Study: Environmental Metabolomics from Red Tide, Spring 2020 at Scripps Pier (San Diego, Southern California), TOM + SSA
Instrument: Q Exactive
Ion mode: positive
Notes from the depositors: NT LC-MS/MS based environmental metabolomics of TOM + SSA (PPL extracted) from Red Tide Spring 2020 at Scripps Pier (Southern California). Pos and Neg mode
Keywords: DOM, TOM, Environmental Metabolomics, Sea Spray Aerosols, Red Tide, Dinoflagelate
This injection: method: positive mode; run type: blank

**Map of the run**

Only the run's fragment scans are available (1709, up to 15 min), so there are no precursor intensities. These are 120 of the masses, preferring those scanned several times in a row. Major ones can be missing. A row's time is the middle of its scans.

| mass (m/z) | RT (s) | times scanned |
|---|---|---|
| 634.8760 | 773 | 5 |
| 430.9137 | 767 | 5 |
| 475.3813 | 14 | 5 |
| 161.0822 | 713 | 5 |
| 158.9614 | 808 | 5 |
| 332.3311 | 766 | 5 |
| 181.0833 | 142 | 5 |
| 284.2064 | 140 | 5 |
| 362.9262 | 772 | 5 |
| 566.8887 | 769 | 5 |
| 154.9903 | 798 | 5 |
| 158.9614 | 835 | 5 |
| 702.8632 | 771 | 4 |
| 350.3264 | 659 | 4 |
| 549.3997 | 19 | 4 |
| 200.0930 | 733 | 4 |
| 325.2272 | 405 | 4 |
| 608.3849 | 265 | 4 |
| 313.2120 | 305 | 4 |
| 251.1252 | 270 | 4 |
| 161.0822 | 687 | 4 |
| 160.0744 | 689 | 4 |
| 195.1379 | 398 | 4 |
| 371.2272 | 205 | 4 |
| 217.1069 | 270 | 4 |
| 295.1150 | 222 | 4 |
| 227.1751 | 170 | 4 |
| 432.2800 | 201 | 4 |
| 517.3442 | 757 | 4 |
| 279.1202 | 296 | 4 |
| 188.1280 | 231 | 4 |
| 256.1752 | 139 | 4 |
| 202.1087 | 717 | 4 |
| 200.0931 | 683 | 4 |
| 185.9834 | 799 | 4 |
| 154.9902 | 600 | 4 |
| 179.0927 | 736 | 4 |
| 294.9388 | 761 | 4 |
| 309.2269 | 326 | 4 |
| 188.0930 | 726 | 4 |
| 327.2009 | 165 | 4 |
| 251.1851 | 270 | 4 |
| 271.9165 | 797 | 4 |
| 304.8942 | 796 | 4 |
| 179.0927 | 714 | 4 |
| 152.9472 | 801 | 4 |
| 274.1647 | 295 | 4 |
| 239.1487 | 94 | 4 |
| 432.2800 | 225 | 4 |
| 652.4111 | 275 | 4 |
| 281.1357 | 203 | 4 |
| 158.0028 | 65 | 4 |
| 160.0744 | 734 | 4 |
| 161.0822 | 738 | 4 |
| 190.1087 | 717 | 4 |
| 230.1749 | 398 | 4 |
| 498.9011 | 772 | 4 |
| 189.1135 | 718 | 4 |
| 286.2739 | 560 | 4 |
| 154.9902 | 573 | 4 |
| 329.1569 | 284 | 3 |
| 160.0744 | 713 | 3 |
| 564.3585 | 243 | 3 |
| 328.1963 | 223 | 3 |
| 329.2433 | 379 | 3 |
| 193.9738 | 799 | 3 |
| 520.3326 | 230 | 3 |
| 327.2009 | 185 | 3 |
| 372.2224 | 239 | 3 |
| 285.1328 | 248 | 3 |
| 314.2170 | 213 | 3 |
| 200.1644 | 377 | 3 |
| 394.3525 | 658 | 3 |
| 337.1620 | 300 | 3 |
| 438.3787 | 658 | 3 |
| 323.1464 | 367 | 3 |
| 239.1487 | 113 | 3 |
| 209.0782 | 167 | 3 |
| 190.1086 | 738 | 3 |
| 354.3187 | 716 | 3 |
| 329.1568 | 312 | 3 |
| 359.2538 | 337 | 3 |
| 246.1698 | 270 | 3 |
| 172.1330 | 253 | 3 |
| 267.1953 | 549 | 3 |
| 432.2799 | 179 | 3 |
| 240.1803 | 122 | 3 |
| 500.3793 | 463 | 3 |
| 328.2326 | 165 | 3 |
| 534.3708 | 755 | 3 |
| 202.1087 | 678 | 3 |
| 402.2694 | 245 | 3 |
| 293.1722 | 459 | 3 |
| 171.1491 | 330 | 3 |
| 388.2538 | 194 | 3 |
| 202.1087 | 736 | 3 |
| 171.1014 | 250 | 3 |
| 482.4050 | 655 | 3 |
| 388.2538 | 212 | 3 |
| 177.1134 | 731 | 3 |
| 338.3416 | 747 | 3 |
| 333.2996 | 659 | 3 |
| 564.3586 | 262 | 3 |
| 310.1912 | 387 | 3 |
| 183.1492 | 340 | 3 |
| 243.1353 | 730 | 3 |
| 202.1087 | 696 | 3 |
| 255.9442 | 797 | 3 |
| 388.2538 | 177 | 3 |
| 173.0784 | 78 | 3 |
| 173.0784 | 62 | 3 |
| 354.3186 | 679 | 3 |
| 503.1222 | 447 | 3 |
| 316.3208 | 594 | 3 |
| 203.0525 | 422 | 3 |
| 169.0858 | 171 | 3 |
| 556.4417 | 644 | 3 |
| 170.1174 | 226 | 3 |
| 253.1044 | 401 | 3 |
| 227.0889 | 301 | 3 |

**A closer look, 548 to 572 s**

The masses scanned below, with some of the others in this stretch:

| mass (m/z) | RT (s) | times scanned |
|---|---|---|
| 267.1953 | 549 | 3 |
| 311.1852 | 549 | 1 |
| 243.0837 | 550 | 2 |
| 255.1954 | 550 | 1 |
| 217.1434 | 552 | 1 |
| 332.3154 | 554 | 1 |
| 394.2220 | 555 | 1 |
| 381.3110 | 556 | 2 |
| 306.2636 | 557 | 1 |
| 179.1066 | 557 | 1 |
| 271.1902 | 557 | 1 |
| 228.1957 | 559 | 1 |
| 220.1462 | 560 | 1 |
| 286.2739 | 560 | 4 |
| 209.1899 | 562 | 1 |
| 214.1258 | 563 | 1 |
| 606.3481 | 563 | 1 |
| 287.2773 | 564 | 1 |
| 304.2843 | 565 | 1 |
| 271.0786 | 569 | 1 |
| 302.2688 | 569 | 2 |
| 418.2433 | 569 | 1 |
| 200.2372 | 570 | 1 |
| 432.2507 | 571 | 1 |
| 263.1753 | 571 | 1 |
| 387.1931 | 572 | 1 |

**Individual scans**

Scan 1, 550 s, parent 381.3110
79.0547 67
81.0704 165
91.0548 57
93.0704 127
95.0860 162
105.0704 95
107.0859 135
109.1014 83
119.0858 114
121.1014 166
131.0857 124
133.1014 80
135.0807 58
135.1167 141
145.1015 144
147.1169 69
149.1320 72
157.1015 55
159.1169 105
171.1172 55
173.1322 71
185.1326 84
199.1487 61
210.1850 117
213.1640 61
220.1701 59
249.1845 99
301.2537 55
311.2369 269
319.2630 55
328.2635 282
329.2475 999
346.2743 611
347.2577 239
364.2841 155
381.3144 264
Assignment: Tentative composition C22H41N2O3+. The call may need more than this one scan. Confidence 0.67.
Peaks: 381.3144 = precursor | 346.2743 = C22H36NO2+ (loss of H2O + NH3) | 301.2537 = C21H33O+ | 220.1701 = C14H22NO+ | 210.1850 = C13H24NO+ | 199.1487 = C15H19+ | 185.1326 = C14H17+ | 173.1322 = C13H17+ | 171.1172 = C13H15+ | 159.1169 = C12H15+ | 157.1015 = C12H13+ | 149.1320 = C11H17+ | 147.1169 = C11H15+ | 145.1015 = C11H13+ | 135.1167 = C10H15+ | 135.0807 = C9H11O+ | 133.1014 = C10H13+ | 131.0857 = C10H11+ | 121.1014 = C9H13+ | 119.0858 = C9H11+ | 109.1014 = C8H13+ | 107.0859 = C8H11+ | 105.0704 = C8H9+ | 95.0860 = C7H11+ | 93.0704 = C7H9+ | 91.0548 = C7H7+ | 81.0704 = C6H9+ | 79.0547 = C6H7+

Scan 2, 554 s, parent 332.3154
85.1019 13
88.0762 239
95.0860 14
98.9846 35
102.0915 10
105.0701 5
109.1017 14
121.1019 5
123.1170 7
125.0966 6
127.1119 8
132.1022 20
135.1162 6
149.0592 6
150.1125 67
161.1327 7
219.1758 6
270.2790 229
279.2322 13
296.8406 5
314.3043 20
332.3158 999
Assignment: Likely formula C19H41NO3 ([M+H]+, ion C19H42NO3+). Confidence 0.83. Class: Organonitrogen compounds.
Peaks: 332.3158 = precursor | 150.1125 = C6H16NO3+ | 132.1022 = C6H14NO2+ | 109.1017 = C8H13+ | 102.0915 = C5H12NO+ | 95.0860 = C7H11+ | 88.0762 = C4H10NO+ | 85.1019 = C6H13+
Possible structures (probability): CCCCCCCCCCCCCN(CCO)CCOCCO as [M+H]+ (in silico) 19% | tris(2-hydroxyethyl)-tridecylazanium, CCCCCCCCCCCCC[N+](CCO)(CCO)CCO as [M]+ 8% | something else 73%

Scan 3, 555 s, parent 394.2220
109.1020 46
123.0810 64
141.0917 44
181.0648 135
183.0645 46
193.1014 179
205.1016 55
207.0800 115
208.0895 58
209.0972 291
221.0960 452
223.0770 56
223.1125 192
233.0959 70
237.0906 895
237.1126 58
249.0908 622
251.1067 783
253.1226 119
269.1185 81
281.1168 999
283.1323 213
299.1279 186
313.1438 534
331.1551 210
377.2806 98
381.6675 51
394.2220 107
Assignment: Likely formula C21H28O6 ([M+NH4]+, ion C21H32NO6+).

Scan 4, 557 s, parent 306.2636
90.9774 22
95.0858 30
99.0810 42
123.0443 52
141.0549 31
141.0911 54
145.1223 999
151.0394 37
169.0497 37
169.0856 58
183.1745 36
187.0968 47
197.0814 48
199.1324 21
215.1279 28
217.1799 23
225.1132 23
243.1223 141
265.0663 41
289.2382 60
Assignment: Tentative composition C16H36NO4+. Confidence 0.78.
Peaks: 289.2382 = C16H33O4+ (loss of NH3) | 145.1223 = C8H17O2+ | 141.0911 = C8H13O2+ | 99.0810 = C6H11O+

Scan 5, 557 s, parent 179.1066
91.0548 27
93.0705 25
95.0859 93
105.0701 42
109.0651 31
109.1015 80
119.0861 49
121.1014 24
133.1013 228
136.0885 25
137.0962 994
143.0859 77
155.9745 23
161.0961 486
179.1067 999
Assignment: Likely formula C11H14O2 ([M+H]+, ion C11H15O2+). Confidence 0.82. Class: Organooxygen compounds.
Peaks: 179.1067 = precursor | 161.0961 = C11H13O+ (loss of H2O) | 143.0859 = C11H11+ (loss of 2 H2O) | 137.0962 = C9H13O+ (loss of C2H2O) | 133.1013 = C10H13+ (loss of CH2O2) | 119.0861 = C9H11+ (loss of C2H4O2) | 109.1015 = C8H13+ (loss of C3H2O2) | 105.0701 = C8H9+ (loss of C3H6O2) | 95.0859 = C7H11+ (loss of C4H4O2)
Possible structures for C11H14O2 [M+H]+ (probability): 3-acetyl-2,4,4-trimethylcyclohexa-2,5-dien-1-one, CC(=O)C1=C(C)C(=O)C=CC1(C)C 16% | 2,6-dimethyl-6-(2-oxopropyl)cyclohexa-2,4-dien-1-one, CC(=O)CC1(C)C=CC=C(C)C1=O 10% | 5-acetyl-4,6,6-trimethylcyclohexa-2,4-dien-1-one, CC(=O)C1=C(C)C=CC(=O)C1(C)C 7% | something else 67%

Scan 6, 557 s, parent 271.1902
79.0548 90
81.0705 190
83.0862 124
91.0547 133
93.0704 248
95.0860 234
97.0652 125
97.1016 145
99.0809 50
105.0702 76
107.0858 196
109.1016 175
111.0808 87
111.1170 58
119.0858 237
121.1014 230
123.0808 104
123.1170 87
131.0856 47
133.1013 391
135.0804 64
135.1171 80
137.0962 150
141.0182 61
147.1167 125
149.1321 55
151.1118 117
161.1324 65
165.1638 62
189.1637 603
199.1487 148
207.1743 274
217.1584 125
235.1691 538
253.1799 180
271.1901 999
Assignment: Likely formula C15H26O4 ([M+H]+, ion C15H27O4+). Confidence 0.86. Class: Fatty Acyls.
Peaks: 271.1901 = precursor | 253.1799 = C15H25O3+ (loss of H2O) | 235.1691 = C15H23O2+ (loss of 2 H2O) | 217.1584 = C15H21O+ (loss of 3 H2O) | 207.1743 = C14H23O+ (loss of CH2O2 + H2O) | 199.1487 = C15H19+ | 189.1637 = C14H21+ | 165.1638 = C12H21+ | 161.1324 = C12H17+ | 151.1118 = C10H15O+ | 149.1321 = C11H17+ | 147.1167 = C11H15+ | 137.0962 = C9H13O+ | 135.1171 = C10H15+ | 135.0804 = C9H11O+ | 133.1013 = C10H13+ | 131.0856 = C10H11+ | 123.1170 = C9H15+ | 123.0808 = C8H11O+ | 121.1014 = C9H13+ | 119.0858 = C9H11+ | 111.1170 = C8H15+ | 111.0808 = C7H11O+ | 109.1016 = C8H13+ | 107.0858 = C8H11+ | 105.0702 = C8H9+ | 99.0809 = C6H11O+ | 97.1016 = C7H13+ | 97.0652 = C6H9O+ | 95.0860 = C7H11+ | 93.0704 = C7H9+ | 91.0547 = C7H7+ | 83.0862 = C6H11+ | 81.0705 = C6H9+ | 79.0548 = C6H7+

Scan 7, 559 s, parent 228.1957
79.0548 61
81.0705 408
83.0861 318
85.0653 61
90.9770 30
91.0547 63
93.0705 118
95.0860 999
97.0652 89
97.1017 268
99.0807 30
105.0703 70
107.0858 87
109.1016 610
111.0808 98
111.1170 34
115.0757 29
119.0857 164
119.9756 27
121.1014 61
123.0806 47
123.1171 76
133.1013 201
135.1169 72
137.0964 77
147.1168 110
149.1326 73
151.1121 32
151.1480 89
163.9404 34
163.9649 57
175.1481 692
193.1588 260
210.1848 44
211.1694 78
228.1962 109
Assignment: Ion formula C13H26NO2+; adduct and structure open. Confidence 1.00. Class: Fatty Acyls.
Peaks: 228.1962 = precursor | 211.1694 = C13H23O2+ (loss of NH3) | 193.1588 = C13H21O+ (loss of H2O + NH3) | 175.1481 = C13H19+ (loss of 2 H2O + NH3) | 151.1480 = C11H19+ (loss of C2H7NO2) | 149.1326 = C11H17+ | 147.1168 = C11H15+ | 135.1169 = C10H15+ | 133.1013 = C10H13+ | 123.1171 = C9H15+ | 123.0806 = C8H11O+ | 121.1014 = C9H13+ | 119.0857 = C9H11+ | 111.0808 = C7H11O+ | 109.1016 = C8H13+ | 107.0858 = C8H11+ | 105.0703 = C8H9+ | 97.1017 = C7H13+ | 97.0652 = C6H9O+ | 95.0860 = C7H11+ | 93.0705 = C7H9+ | 91.0547 = C7H7+ | 85.0653 = C5H9O+ | 83.0861 = C6H11+ | 81.0705 = C6H9+ | 79.0548 = C6H7+

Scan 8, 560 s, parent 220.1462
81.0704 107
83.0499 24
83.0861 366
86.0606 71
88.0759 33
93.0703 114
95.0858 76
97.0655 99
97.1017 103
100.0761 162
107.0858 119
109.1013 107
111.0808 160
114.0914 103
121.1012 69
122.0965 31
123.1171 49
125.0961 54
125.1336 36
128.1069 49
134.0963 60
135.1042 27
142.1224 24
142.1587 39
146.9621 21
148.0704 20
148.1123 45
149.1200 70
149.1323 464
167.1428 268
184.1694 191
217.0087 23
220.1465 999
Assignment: Tentative composition C11H23ClNO+. Confidence 0.78.
Peaks: 220.1465 = precursor | 184.1694 = C11H22NO+ (loss of HCl) | 142.1587 = C9H20N+ (loss of C2H3ClO) | 142.1224 = C8H16NO+ (loss of C3H7Cl) | 128.1069 = C7H14NO+ (loss of C4H9Cl) | 125.1336 = C9H17+ (loss of C2H6ClNO) | 123.1171 = C9H15+ | 114.0914 = C6H12NO+ | 111.0808 = C7H11O+ | 109.1013 = C8H13+ | 107.0858 = C8H11+ | 100.0761 = C5H10NO+ | 97.1017 = C7H13+ | 97.0655 = C6H9O+ | 95.0858 = C7H11+ | 93.0703 = C7H9+ | 88.0759 = C4H10NO+ | 86.0606 = C4H8NO+ | 83.0861 = C6H11+ | 83.0499 = C5H7O+ | 81.0704 = C6H9+

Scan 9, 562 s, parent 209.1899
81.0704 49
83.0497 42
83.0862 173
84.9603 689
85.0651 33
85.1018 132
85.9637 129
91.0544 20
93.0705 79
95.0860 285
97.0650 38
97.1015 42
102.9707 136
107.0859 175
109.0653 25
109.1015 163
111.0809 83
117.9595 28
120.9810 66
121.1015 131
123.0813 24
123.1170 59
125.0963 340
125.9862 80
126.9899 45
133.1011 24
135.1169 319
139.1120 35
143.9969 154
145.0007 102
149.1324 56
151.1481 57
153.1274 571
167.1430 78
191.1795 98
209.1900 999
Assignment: Ion formula C14H25O+; adduct and structure open. Confidence 0.97.
Peaks: 209.1900 = precursor | 191.1795 = C14H23+ (loss of H2O) | 167.1430 = C11H19O+ (loss of C3H6) | 153.1274 = C10H17O+ (loss of C4H8) | 151.1481 = C11H19+ (loss of C3H6O) | 149.1324 = C11H17+ (loss of C3H8O) | 139.1120 = C9H15O+ (loss of C5H10) | 135.1169 = C10H15+ (loss of C4H10O) | 125.0963 = C8H13O+ (loss of C6H12) | 123.1170 = C9H15+ (loss of C5H10O) | 121.1015 = C9H13+ (loss of C5H12O) | 111.0809 = C7H11O+ (loss of C7H14) | 109.1015 = C8H13+ | 107.0859 = C8H11+ | 97.1015 = C7H13+ | 97.0650 = C6H9O+ | 95.0860 = C7H11+ | 93.0705 = C7H9+ | 85.1018 = C6H13+ | 85.0651 = C5H9O+ | 83.0862 = C6H11+ | 83.0497 = C5H7O+ | 81.0704 = C6H9+

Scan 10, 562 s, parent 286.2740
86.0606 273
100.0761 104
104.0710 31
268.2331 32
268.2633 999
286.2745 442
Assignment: Likely formula C17H35NO2 ([M+H]+, ion C17H36NO2+).

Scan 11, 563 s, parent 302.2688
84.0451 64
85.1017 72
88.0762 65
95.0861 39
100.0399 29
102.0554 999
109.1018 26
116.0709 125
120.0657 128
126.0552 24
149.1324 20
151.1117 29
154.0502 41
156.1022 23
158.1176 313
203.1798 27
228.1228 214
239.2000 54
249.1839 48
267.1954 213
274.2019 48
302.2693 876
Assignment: [M+H]+ of C17H35NO3; probably CCCCCCCCCCCCCNC(C(=O)O)C(C)O or a near isomer. Confidence 0.76.
Peaks: 302.2693 = precursor | 158.1176 = C8H16NO2+ | 120.0657 = C4H10NO3+ | 116.0709 = C5H10NO2+ | 102.0554 = C4H8NO2+ | 88.0762 = C4H10NO+ | 85.1017 = C6H13+ | 84.0451 = C4H6NO+
Possible structures for C17H35NO3 [M+H]+ (probability): CCCCCCCCCCCCCNC(C(=O)O)C(C)O 33% | CCCCCCCCCCCC(C)NC(C(=O)O)C(C)O (in silico) 4% | something else 63%

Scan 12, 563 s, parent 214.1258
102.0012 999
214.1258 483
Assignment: Likely Octhilinone, CCCCCCCCn1sccc1=O (C11H19NOS, [M+H]+). Confidence 0.83.
Peaks: 214.1258 = precursor | 102.0012 = C3H4NOS+
Possible structures for C11H19NOS [M+H]+ (probability): Octhilinone, CCCCCCCCn1sccc1=O 83% | something else 17%

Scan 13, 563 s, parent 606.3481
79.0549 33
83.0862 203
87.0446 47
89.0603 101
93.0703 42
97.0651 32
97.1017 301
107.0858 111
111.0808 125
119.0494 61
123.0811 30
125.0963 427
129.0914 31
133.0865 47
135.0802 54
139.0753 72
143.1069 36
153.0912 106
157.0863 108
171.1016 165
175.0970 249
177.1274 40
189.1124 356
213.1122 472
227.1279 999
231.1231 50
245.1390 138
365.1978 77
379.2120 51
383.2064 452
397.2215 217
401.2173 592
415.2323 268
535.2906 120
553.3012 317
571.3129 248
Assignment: Tentative composition C29H52NO12+.
Peaks: 571.3129 = C29H47O11+ (loss of H2O + NH3) | 553.3012 = C29H45O10+ (loss of 2 H2O + NH3) | 535.2906 = C29H43O9+ | 401.2173 = C20H33O8+ | 245.1390 = C12H21O5+ | 231.1231 = C11H19O5+ | 227.1279 = C12H19O4+ | 213.1122 = C11H17O4+ | 189.1124 = C9H17O4+ | 177.1274 = C12H17O+ | 175.0970 = C8H15O4+ | 171.1016 = C9H15O3+ | 157.0863 = C8H13O3+ | 153.0912 = C9H13O2+ | 139.0753 = C8H11O2+ | 135.0802 = C9H11O+ | 133.0865 = C6H13O3+ | 125.0963 = C8H13O+ | 119.0494 = C8H7O+ | 111.0808 = C7H11O+ | 107.0858 = C8H11+ | 97.1017 = C7H13+ | 93.0703 = C7H9+ | 89.0603 = C4H9O2+ | 87.0446 = C4H7O2+ | 83.0862 = C6H11+

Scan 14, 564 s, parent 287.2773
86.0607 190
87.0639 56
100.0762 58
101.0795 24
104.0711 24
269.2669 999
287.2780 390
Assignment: Ion formula C17H36NO2+; adduct and structure open. The selected precursor is its M+1 isotope peak.

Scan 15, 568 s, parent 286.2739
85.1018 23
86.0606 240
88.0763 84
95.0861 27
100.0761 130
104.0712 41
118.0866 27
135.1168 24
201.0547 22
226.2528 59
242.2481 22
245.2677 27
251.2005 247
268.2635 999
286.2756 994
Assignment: Ion formula C17H36NO2+; adduct and structure open. Confidence 1.00.
Peaks: 286.2756 = precursor | 268.2635 = C17H34NO+ (loss of H2O) | 226.2528 = C15H32N+ (loss of C2H4O2) | 104.0712 = C4H10NO2+ | 100.0761 = C5H10NO+ | 88.0763 = C4H10NO+ | 86.0606 = C4H8NO+

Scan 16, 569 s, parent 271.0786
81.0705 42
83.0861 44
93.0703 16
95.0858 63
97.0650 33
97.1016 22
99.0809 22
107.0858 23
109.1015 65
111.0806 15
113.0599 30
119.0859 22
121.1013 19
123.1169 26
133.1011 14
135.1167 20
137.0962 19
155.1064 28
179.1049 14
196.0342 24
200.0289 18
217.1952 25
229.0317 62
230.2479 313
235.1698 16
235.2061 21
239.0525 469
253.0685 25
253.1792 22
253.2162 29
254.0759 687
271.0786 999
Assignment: Tentative composition C16H15O2S+. Confidence 0.68.
Peaks: 271.0786 = precursor | 254.0759 = C16H14OS+• | 239.0525 = C15H11OS+ (loss of CH4O) | 229.0317 = C13H9O2S+ (loss of C3H6) | 113.0599 = C6H9O2+ | 97.0650 = C6H9O+ | 81.0705 = C6H9+

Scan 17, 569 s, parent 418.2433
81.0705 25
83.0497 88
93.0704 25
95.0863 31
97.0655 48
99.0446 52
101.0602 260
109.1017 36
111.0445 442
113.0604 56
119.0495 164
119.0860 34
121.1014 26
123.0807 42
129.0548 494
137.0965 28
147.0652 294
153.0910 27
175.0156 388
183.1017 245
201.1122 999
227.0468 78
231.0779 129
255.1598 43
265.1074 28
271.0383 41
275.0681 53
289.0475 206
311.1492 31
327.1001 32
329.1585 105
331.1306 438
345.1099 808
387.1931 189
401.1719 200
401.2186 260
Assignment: Ion formula C20H36NO8+; adduct and structure open. Confidence 1.00.
Peaks: 401.2186 = C20H33O8+ (loss of NH3) | 255.1598 = C14H23O4+ | 201.1122 = C10H17O4+ | 183.1017 = C10H15O3+ | 147.0652 = C6H11O4+ | 129.0548 = C6H9O3+ | 123.0807 = C8H11O+ | 119.0495 = C8H7O+ | 113.0604 = C6H9O2+ | 111.0445 = C6H7O2+ | 101.0602 = C5H9O2+ | 99.0446 = C5H7O2+ | 97.0655 = C6H9O+ | 83.0497 = C5H7O+

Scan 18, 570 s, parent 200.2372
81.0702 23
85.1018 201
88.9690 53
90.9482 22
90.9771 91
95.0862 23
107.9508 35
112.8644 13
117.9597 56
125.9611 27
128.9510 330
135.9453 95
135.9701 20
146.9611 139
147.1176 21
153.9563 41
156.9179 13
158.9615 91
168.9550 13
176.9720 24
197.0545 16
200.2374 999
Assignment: Ion formula C13H30N+; adduct and structure open. This scan alone may not settle the call.

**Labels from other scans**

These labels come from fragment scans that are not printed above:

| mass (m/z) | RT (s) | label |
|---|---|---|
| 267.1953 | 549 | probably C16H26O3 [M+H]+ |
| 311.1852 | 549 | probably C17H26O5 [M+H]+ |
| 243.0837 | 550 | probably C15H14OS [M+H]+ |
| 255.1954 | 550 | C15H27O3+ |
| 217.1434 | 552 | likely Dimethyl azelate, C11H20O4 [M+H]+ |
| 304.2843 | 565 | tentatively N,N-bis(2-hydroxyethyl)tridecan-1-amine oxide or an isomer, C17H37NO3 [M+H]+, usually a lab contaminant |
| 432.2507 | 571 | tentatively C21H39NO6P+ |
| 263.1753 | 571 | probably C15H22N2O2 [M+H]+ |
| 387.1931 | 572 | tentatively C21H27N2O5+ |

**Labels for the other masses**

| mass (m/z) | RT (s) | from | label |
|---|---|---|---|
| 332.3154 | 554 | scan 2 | probably C19H41NO3 [M+H]+ |
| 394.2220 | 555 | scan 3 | probably C21H28O6 [M+NH4]+ |
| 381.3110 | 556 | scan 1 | tentatively C22H41N2O3+ |
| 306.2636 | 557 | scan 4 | tentatively C16H36NO4+ |
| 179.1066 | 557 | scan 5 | probably C11H14O2 [M+H]+ |
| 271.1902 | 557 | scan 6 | probably C15H26O4 [M+H]+ |
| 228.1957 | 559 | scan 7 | C13H26NO2+ |
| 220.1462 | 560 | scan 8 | tentatively C11H23ClNO+ |
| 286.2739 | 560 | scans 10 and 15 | probably C17H35NO2 [M+H]+ |
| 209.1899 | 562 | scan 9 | C14H25O+ |
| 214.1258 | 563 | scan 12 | likely Octhilinone, C11H19NOS [M+H]+, usually a lab contaminant |
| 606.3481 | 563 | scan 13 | tentatively C29H52NO12+ |
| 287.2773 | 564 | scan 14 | perhaps an isotope peak of C17H36NO2+ |
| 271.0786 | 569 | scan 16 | tentatively C16H15O2S+ |
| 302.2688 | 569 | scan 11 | likely CCCCCCCCCCCCCNC(C(=O)O)C(C)O or an isomer, C17H35NO3 [M+H]+ |
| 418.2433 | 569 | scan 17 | C20H36NO8+ |
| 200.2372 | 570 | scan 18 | probably C13H30N+ |